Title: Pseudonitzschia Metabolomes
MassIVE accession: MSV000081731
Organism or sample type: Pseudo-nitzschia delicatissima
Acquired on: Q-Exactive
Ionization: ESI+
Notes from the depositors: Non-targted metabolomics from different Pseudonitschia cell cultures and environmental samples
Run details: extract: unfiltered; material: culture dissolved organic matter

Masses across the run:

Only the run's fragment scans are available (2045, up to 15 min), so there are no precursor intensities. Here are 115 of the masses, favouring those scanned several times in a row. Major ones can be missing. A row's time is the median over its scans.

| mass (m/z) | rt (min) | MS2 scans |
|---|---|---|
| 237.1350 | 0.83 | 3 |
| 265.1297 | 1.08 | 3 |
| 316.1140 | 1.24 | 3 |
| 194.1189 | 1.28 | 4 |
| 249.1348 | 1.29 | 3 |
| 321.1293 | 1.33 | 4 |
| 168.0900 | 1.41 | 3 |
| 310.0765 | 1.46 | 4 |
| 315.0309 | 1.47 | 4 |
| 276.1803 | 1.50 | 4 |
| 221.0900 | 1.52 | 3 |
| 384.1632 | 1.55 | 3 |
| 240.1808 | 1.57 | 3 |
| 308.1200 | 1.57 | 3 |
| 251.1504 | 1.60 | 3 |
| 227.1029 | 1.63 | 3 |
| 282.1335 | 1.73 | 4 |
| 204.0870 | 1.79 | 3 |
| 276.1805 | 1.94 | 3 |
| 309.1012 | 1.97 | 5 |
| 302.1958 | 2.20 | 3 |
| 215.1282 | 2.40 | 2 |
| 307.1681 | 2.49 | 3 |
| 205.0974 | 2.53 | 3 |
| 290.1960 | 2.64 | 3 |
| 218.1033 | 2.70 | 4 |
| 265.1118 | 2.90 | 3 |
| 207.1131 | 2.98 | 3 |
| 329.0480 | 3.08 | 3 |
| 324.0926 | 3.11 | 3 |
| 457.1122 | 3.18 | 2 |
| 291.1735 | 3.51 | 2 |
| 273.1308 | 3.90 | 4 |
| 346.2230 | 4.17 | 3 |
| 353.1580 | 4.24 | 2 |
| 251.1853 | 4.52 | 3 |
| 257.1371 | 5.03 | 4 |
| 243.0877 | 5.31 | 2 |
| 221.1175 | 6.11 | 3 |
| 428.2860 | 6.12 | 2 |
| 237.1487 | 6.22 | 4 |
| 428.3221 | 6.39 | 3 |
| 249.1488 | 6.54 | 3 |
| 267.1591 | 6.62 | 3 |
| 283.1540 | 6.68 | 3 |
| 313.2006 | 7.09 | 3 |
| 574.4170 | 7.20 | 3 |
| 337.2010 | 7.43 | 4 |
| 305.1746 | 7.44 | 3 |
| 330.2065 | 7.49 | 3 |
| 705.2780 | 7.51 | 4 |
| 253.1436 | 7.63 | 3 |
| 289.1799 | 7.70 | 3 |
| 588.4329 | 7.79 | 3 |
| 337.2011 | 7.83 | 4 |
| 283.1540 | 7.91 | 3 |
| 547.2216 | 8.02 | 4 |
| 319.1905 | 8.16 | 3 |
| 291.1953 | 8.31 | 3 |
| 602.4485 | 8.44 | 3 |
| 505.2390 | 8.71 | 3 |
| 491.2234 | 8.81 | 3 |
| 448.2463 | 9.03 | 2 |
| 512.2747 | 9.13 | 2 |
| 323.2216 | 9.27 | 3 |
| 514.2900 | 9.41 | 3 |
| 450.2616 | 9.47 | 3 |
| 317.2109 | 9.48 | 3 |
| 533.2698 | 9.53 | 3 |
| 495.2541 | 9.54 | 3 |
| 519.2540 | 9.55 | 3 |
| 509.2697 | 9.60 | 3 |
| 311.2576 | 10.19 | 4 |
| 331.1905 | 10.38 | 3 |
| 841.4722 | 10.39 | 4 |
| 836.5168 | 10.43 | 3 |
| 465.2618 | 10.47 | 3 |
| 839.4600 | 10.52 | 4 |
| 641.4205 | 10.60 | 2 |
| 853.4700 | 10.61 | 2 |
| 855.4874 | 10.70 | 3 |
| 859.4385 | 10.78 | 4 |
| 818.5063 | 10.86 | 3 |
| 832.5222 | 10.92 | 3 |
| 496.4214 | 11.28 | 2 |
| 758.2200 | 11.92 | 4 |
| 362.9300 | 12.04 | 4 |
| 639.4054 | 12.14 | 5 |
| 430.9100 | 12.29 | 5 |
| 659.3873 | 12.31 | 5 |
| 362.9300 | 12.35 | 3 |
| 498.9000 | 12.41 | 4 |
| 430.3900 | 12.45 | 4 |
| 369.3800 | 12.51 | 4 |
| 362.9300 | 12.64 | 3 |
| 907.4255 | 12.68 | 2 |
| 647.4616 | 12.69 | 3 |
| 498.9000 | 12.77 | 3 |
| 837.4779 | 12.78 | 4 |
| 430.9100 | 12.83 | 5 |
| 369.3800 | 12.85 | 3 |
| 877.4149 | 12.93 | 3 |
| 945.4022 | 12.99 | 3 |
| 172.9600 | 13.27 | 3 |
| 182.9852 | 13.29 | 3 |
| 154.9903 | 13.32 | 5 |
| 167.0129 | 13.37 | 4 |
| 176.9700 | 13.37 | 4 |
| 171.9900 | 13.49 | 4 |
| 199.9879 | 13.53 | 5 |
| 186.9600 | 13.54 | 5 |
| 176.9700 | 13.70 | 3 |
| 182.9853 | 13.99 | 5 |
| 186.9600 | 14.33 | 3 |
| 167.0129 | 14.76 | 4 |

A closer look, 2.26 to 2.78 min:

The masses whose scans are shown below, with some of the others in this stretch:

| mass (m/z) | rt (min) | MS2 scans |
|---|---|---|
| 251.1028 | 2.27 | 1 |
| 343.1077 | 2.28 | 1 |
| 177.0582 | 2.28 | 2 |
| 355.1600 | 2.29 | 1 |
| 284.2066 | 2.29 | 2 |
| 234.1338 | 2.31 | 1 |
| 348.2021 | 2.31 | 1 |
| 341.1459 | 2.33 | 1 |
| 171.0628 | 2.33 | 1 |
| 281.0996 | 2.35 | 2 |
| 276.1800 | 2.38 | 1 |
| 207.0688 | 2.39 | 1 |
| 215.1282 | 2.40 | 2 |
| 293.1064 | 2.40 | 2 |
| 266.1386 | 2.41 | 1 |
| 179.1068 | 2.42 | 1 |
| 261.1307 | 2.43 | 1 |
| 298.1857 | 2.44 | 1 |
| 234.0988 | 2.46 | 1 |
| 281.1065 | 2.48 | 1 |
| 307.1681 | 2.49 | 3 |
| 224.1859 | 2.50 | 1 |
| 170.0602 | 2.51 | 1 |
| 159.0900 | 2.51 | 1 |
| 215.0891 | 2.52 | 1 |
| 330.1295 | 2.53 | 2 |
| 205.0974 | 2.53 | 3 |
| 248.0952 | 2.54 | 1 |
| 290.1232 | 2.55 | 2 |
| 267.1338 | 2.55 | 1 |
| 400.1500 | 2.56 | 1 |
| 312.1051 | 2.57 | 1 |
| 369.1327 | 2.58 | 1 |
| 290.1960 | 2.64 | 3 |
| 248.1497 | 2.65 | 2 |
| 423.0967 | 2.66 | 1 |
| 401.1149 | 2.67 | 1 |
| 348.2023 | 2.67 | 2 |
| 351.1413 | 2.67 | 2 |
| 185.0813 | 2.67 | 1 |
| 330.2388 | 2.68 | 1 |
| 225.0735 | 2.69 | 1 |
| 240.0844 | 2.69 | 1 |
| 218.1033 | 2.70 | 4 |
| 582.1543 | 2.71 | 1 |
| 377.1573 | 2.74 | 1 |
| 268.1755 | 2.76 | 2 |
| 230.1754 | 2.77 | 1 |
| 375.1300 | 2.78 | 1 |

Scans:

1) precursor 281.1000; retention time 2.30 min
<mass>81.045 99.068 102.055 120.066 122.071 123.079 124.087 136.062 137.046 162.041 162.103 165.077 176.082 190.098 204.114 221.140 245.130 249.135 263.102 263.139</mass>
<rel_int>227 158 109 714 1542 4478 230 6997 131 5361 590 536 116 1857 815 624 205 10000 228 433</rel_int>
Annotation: Likely formula C10H12N6O4 ([M+H]+, ion C10H13N6O4+). (p = 0.99).
Assigned peaks: 165.077: C7H9N4O+; 162.103: C9H12N3+; 162.041: C6H4N5O+; 136.062: C5H6N5+; 123.079: C6H9N3+•; 122.071: C6H8N3+; 120.066: C4H10NO3+
Candidates for C10H12N6O4 [M+H]+, with the chance of each: 3-hydroxy-2-(7H-purin-6-ylcarbamoylamino)butanoic acid, CC(O)C(NC(=O)Nc1ncnc2nc[nH]c12)C(=O)O (47%); none of these (53%)

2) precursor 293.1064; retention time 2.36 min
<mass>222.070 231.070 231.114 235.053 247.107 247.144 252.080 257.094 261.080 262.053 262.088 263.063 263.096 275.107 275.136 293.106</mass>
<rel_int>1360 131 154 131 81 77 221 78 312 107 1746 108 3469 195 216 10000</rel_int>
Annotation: Candidate ion formulas, none certain: C13H17N4O2S+, score 0.60. Top candidate: [M+H]+ of C13H16N4O2S. If C13H17N4O2S+: assigned product ions: 263.096 C12H15N4OS+, 261.080 C12H13N4OS+, 252.080 C11H14N3O2S+, 231.114 C13H15N2O2+, 222.070 C10H12N3OS+. Neutral losses: CH2O to 263.096.

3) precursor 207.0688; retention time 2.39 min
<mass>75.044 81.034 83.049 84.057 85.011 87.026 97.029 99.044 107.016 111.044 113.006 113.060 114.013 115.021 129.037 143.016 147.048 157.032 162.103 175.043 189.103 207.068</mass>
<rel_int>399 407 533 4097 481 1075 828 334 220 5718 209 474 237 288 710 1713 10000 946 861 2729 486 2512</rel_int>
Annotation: The ion is C8H15O4S+. (p = 0.98).
Assigned peaks: 207.068: C8H15O4S+ (precursor); 175.043: C7H11O3S+ (CH4O lost); 157.032: C7H9O2S+; 147.048: C6H11O2S+ (C2H4O2 lost); 143.016: C6H7O2S+; 129.037: C6H9OS+ (C2H6O3 lost); 113.060: C6H9O2+ (C2H6O2S lost); 111.044: C6H7O2+; 97.029: C5H5O2+; 87.026: C4H7S+; 85.011: C4H5S+; 83.049: C5H7O+; 81.034: C5H5O+

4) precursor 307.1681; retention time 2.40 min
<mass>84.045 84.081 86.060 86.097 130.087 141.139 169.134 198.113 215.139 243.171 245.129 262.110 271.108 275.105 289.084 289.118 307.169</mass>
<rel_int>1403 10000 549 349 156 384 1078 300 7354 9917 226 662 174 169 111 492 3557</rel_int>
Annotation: Candidate ion formulas, none certain: C13H27N2O4S+, score 0.39. By mass alone: 169.134 C9H17N2O+, 86.060 C4H8NO+, 84.081 C5H10N+, 84.045 C4H6NO+.

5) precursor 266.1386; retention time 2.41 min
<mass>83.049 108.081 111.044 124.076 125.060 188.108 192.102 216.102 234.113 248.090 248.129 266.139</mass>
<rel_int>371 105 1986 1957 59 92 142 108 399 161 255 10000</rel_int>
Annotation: The ion is C14H20NO4+. (p = 0.99).
Assigned peaks: 266.139: C14H20NO4+ (precursor); 248.129: C14H18NO3+ (H2O lost); 234.113: C13H16NO3+ (CH4O lost); 216.102: C13H14NO2+; 192.102: C11H14NO2+ (C3H6O2 lost); 188.108: C12H14NO+ (C2H6O3 lost); 124.076: C7H10NO+; 111.044: C6H7O2+; 108.081: C7H10N+; 83.049: C5H7O+

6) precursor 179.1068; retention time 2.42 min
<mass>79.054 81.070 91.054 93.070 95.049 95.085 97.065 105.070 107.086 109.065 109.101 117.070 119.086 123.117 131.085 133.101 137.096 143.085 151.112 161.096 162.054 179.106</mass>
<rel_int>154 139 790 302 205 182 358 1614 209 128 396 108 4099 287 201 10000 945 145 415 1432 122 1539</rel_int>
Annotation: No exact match. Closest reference: 3-hydroxy-4,6-nonadienoic acid, CCC=CC=CC(O)CC(=O)O ([M+H-H2O]+ 153.0910), shifted by +26.0157 (+C2H2). Ion formula C11H15O2+. Likely change: C2H2 more (two carbons and a double bond). The scaffold is a hypothesis.
Assigned peaks: 179.106: C11H15O2+ (precursor); 161.096: C11H13O+ (H2O lost); 143.085: C11H11+ (2 H2O lost); 137.096: C9H13O+ (C2H2O lost); 133.101: C10H13+ (CH2O2 lost); 131.085: C10H11+ (CH4O2 lost); 119.086: C9H11+ (C2H4O2 lost); 117.070: C9H9+ (C2H6O2 lost); 109.065: C7H9O+ (C4H6O lost); 107.086: C8H11+ (C3H4O2 lost); 105.070: C8H9+ (C3H6O2 lost); 95.049: C6H7O+ (C5H8O lost); 93.070: C7H9+ (C4H6O2 lost); 91.054: C7H7+ (C4H8O2 lost); 81.070: C6H9+ (C5H6O2 lost); 79.054: C6H7+

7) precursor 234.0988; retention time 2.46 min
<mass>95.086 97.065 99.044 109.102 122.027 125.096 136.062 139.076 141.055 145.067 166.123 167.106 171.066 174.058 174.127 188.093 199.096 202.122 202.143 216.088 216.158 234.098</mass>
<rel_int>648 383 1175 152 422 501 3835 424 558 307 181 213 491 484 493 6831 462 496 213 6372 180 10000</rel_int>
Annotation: Likely formula C10H11N5O2 ([M+H]+, ion C10H12N5O2+). (p = 0.98).
Assigned peaks: 234.098: C10H12N5O2+ (precursor); 216.088: C10H10N5O+ (H2O lost); 188.093: C9H10N5+ (CH2O2 lost); 171.066: C9H7N4+ (CH5NO2 lost); 136.062: C5H6N5+ (C5H6O2 lost); 99.044: C5H7O2+; 97.065: C6H9O+; 95.086: C7H11+
Candidates for C10H11N5O2 [M+H]+, with the chance of each: 2-methyl-4-(7H-purin-6-ylamino)but-2-enoic acid, CC(=CCNc1ncnc2nc[nH]c12)C(=O)O (in silico) (13%); none of these (87%)

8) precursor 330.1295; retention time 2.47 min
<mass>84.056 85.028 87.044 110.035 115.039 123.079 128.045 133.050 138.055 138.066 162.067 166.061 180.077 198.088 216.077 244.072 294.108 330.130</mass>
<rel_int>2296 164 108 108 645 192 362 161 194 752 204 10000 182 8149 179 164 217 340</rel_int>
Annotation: Likely formula C13H19N3O7 ([M+H]+, ion C13H20N3O7+). (p = 0.99). Likely class: Pyrimidine nucleosides.
Assigned peaks: 330.130: C13H20N3O7+ (precursor); 198.088: C8H12N3O3+; 166.061: C7H8N3O2+; 138.066: C6H8N3O+; 115.039: C5H7O3+; 84.056: C3H6N3+
Candidates for C13H19N3O7 [M+H]+, with the chance of each: COC(=O)CCC(=O)c1ncn(C2OC(CO)C(O)C2O)c1N (in silico) (12%); none of these (88%)

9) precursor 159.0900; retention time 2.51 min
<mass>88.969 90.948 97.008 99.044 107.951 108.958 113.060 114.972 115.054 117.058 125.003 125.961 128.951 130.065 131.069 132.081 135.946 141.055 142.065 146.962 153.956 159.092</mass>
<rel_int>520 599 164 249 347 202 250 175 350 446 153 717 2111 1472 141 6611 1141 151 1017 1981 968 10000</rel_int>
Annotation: Likely formula C10H10N2 ([M+H]+, ion C10H11N2+). (p = 0.84).
Assigned peaks: 159.092: C10H11N2+ (precursor); 142.065: C10H8N+ (NH3 lost); 132.081: C9H10N+ (HCN lost); 130.065: C9H8N+ (CH3N lost); 115.054: C9H7+ (CH4N2 lost)

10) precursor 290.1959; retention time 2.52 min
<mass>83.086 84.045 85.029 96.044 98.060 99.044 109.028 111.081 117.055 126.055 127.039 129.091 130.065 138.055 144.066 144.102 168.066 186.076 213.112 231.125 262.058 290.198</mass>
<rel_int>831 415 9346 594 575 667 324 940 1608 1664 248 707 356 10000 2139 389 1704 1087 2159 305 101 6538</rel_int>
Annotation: acylcarnitine; CAR 7:0;O; C14H27NO5; [M+H]+. Only the carbons, unsaturation and extra oxygens of the chain are known.
Assigned peaks: 290.198: C14H28NO5+ (precursor); 213.112: C11H17O4+; 144.066: C6H10NO3+; 138.055: C7H8NO2+; 129.091: C7H13O2+; 126.055: C6H8NO2+; 117.055: C5H9O3+; 111.081: C7H11O+; 99.044: C5H7O2+; 98.060: C5H8NO+; 96.044: C5H6NO+; 85.029: C4H5O2+; 84.045: C4H6NO+; 83.086: C6H11+

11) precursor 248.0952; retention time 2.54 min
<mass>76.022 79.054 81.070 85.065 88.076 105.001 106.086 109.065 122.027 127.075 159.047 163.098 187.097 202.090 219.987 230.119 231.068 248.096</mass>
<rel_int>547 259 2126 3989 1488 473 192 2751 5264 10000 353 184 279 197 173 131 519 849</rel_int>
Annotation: Likely formula C10H17NO4S ([M+H]+, ion C10H18NO4S+). (p = 0.98).
Assigned peaks: 248.096: C10H18NO4S+ (precursor); 231.068: C10H15O4S+ (NH3 lost); 127.075: C7H11O2+; 122.027: C3H8NO2S+; 109.065: C7H9O+; 105.001: C3H5O2S+; 88.076: C4H10NO+; 85.065: C5H9O+; 81.070: C6H9+; 76.022: C2H6NS+

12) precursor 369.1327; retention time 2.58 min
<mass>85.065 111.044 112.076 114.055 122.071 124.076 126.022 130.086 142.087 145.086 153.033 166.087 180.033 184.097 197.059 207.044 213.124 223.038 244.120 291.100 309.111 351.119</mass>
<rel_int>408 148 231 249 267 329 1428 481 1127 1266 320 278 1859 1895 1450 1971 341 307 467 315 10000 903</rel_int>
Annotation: Likely formula C13H24N2O8S ([M+H]+, ion C13H25N2O8S+). (p = 0.94). Likely class: Carboxylic acids and derivatives.
Assigned peaks: 309.111: C11H21N2O6S+ (C2H4O2 lost); 207.044: C6H11N2O4S+; 184.097: C9H14NO3+; 180.033: C5H10NO4S+; 145.086: C7H13O3+; 142.087: C7H12NO2+; 130.086: C6H12NO2+; 126.022: C2H8NO3S+; 85.065: C5H9O+
Candidates for C13H24N2O8S [M+H]+, with the chance of each: CC(=O)OCC(C)(C)C(O)C(=O)NCCC(=O)NCCS(=O)(=O)O (in silico) (22%); none of these (78%)

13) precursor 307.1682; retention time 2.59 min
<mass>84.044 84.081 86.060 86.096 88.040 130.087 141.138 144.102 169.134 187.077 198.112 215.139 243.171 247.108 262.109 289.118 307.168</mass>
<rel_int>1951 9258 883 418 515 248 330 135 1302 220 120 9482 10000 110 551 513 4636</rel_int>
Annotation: Candidate ion formulas, none certain: C13H27N2O4S+, score 0.44. By mass alone: 169.134 C9H17N2O+, 88.040 C3H6NO2+, 86.060 C4H8NO+, 84.081 C5H10N+, 84.044 C4H6NO+.

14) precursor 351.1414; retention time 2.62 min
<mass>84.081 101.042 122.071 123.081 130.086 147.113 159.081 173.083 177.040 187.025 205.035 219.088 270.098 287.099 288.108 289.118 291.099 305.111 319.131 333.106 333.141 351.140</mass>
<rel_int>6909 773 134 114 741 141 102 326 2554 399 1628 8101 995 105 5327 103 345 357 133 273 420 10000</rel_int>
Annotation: Likely formula C14H26N2O4S2 ([M+H]+, ion C14H27N2O4S2+). (p = 0.89).
Assigned peaks: 351.140: C14H27N2O4S2+ (precursor); 288.108: C13H22NO2S2+ (CH5NO2 lost); 270.098: C13H20NOS2+; 219.088: C10H19OS2+; 205.035: C8H13O2S2+; 187.025: C8H11OS2+; 177.040: C7H13OS2+; 130.086: C6H12NO2+; 101.042: C5H9S+; 84.081: C5H10N+

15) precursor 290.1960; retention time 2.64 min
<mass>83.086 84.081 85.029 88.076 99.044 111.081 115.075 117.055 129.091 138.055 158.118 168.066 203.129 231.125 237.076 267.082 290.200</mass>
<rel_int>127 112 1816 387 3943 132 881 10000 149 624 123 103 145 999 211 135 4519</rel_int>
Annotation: Tentative composition C14H28NO5+. (p = 0.51).
Assigned peaks: 290.200: C14H28NO5+ (precursor); 138.055: C7H8NO2+; 117.055: C5H9O3+; 115.075: C6H11O2+; 99.044: C5H7O2+; 85.029: C4H5O2+

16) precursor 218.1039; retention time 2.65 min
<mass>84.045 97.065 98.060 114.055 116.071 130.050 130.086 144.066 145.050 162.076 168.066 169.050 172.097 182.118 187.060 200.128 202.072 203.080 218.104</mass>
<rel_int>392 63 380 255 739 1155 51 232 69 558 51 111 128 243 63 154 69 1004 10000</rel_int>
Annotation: By mass alone: 172.097 C8H14NO3+, 162.076 C6H12NO4+, 145.050 C6H9O4+, 144.066 C6H10NO3+, 130.050 C5H8NO3+, 116.071 C5H10NO2+, 114.055 C5H8NO2+, 98.060 C5H8NO+, 97.065 C6H9O+, 84.045 C4H6NO+.

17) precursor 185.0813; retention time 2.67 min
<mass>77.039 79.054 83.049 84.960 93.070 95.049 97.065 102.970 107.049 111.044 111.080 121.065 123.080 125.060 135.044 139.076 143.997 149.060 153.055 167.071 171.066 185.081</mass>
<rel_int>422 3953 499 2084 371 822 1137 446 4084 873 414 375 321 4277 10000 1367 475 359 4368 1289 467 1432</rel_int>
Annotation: The ion is C9H13O4+. (p = 1.00).
Assigned peaks: 185.081: C9H13O4+ (precursor); 171.066: C8H11O4+ (CH2 lost); 167.071: C9H11O3+ (H2O lost); 153.055: C8H9O3+ (CH4O lost); 139.076: C8H11O2+ (CH2O2 lost); 135.044: C8H7O2+; 125.060: C7H9O2+ (C2H4O2 lost); 111.080: C7H11O+ (C2H2O3 lost); 111.044: C6H7O2+ (C3H6O2 lost); 107.049: C7H7O+ (C2H6O3 lost); 97.065: C6H9O+ (C3H4O3 lost); 95.049: C6H7O+ (C3H6O3 lost); 83.049: C5H7O+; 79.054: C6H7+; 77.039: C6H5+

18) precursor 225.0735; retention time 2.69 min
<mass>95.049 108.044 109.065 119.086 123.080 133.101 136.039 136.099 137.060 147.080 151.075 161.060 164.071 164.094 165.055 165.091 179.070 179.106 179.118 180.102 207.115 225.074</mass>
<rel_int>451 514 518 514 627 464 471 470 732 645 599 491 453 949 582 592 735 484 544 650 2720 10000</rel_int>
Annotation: Tentative composition C9H14NaO5+. The call may need more than this one scan.

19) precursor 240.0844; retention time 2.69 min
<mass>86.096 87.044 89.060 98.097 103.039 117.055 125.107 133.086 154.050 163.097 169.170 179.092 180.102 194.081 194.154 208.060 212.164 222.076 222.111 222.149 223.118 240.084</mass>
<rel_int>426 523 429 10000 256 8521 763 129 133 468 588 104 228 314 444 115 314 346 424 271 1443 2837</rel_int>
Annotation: Candidate ion formulas, none certain: C9H15NNaO5+, score 0.39. By mass alone: 117.055 C5H9O3+, 98.097 C6H12N+, 87.044 C4H7O2+.

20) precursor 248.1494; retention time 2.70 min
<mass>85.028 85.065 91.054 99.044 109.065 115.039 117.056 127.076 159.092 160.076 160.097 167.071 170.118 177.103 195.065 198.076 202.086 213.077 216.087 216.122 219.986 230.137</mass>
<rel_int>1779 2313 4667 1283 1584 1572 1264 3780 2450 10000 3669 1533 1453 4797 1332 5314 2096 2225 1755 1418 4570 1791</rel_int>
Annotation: Tentative composition C11H22NO5+. (p = 0.76).
Assigned peaks: 216.122: C10H18NO4+ (CH4O lost); 170.118: C9H16NO2+ (C2H6O3 lost); 167.071: C9H11O3+; 160.097: C7H14NO3+ (C4H8O2 lost); 160.076: C10H10NO+; 127.076: C7H11O2+; 115.039: C5H7O3+; 109.065: C7H9O+; 99.044: C5H7O2+; 91.054: C7H7+; 85.065: C5H9O+; 85.028: C4H5O2+

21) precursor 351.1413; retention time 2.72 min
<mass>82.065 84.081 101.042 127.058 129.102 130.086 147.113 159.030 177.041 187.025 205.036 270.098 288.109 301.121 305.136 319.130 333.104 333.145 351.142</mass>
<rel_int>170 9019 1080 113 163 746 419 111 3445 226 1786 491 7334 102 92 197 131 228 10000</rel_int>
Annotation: Likely formula C14H26N2O4S2 ([M+H]+, ion C14H27N2O4S2+). (p = 0.93).
Assigned peaks: 351.142: C14H27N2O4S2+ (precursor); 288.109: C13H22NO2S2+ (CH5NO2 lost); 270.098: C13H20NOS2+; 205.036: C8H13O2S2+; 177.041: C7H13OS2+; 147.113: C6H15N2O2+; 130.086: C6H12NO2+; 101.042: C5H9S+; 84.081: C5H10N+

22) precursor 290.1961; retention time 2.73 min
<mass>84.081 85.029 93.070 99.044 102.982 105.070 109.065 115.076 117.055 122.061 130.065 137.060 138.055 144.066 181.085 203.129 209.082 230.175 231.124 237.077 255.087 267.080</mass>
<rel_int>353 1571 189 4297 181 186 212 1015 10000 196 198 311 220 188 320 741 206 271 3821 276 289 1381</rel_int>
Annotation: By mass alone: 117.055 C5H9O3+, 115.076 C6H11O2+, 99.044 C5H7O2+, 85.029 C4H5O2+.

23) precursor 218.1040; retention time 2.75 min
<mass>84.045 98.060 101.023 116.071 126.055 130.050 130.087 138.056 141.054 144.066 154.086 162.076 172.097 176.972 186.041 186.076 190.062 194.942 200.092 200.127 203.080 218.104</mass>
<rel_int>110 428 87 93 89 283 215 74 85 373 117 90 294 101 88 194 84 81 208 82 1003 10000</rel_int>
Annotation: Tentative composition C10H12N5O+.

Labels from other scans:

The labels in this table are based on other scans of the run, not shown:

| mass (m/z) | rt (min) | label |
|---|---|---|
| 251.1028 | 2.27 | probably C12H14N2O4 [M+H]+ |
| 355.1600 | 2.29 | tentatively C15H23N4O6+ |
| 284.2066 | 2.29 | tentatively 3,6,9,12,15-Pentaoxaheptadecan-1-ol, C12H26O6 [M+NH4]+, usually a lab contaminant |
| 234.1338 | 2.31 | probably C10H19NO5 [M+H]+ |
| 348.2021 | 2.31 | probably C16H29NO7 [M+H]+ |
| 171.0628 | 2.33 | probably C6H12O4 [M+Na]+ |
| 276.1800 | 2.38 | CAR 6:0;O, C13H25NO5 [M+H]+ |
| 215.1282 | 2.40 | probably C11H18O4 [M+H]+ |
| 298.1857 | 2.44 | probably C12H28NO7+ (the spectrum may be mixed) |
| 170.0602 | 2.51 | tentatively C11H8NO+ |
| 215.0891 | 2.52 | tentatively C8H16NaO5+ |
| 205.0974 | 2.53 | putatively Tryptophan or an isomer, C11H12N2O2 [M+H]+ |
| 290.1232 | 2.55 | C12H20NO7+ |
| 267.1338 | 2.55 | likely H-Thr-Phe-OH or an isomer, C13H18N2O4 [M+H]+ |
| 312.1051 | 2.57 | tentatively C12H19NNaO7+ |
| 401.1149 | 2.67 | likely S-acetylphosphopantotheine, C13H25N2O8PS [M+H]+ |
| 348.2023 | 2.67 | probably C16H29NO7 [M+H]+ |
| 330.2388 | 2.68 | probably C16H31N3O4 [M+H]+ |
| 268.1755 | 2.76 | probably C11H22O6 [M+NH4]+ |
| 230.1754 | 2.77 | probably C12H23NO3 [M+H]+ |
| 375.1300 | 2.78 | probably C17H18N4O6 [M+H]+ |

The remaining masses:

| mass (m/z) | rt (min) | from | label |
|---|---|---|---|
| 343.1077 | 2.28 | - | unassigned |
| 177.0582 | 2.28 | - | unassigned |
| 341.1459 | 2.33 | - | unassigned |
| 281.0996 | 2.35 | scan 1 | probably C10H12N6O4 [M+H]+ |
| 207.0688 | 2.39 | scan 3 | C8H15O4S+ |
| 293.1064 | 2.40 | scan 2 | unassigned |
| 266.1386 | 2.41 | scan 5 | C14H20NO4+ |
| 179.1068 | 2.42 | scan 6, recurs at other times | C11H15O2+ (perhaps background, or a peak's tail) |
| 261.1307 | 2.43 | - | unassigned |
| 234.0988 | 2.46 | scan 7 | probably C10H11N5O2 [M+H]+ |
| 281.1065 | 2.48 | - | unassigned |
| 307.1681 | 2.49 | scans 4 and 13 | unassigned |
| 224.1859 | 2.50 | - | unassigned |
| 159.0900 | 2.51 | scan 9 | probably C10H10N2 [M+H]+ |
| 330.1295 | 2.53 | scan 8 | probably C13H19N3O7 [M+H]+ |
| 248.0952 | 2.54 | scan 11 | probably C10H17NO4S [M+H]+ |
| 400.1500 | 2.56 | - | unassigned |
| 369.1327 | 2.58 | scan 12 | probably C13H24N2O8S [M+H]+ |
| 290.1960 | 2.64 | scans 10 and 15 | CAR 7:0;O, C14H27NO5 [M+H]+ |
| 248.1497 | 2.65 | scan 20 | tentatively C11H22NO5+ |
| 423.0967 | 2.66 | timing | probably [M+Na]+ of the molecule that gives 401.1149 (likely S-acetylphosphopantotheine) |
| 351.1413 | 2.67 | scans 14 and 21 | probably C14H26N2O4S2 [M+H]+ |
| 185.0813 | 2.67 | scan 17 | C9H13O4+ |
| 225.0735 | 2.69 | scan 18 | tentatively C9H14NaO5+ |
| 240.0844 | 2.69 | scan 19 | unassigned |
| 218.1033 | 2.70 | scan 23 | tentatively C10H12N5O+ |
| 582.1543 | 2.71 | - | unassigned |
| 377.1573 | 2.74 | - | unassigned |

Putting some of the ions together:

- At 2.67 min, 2 masses probably come from one molecule, likely S-acetylphosphopantotheine (C13H25N2O8PS): 401.1149 [M+H]+ and 423.0967 [M+Na]+.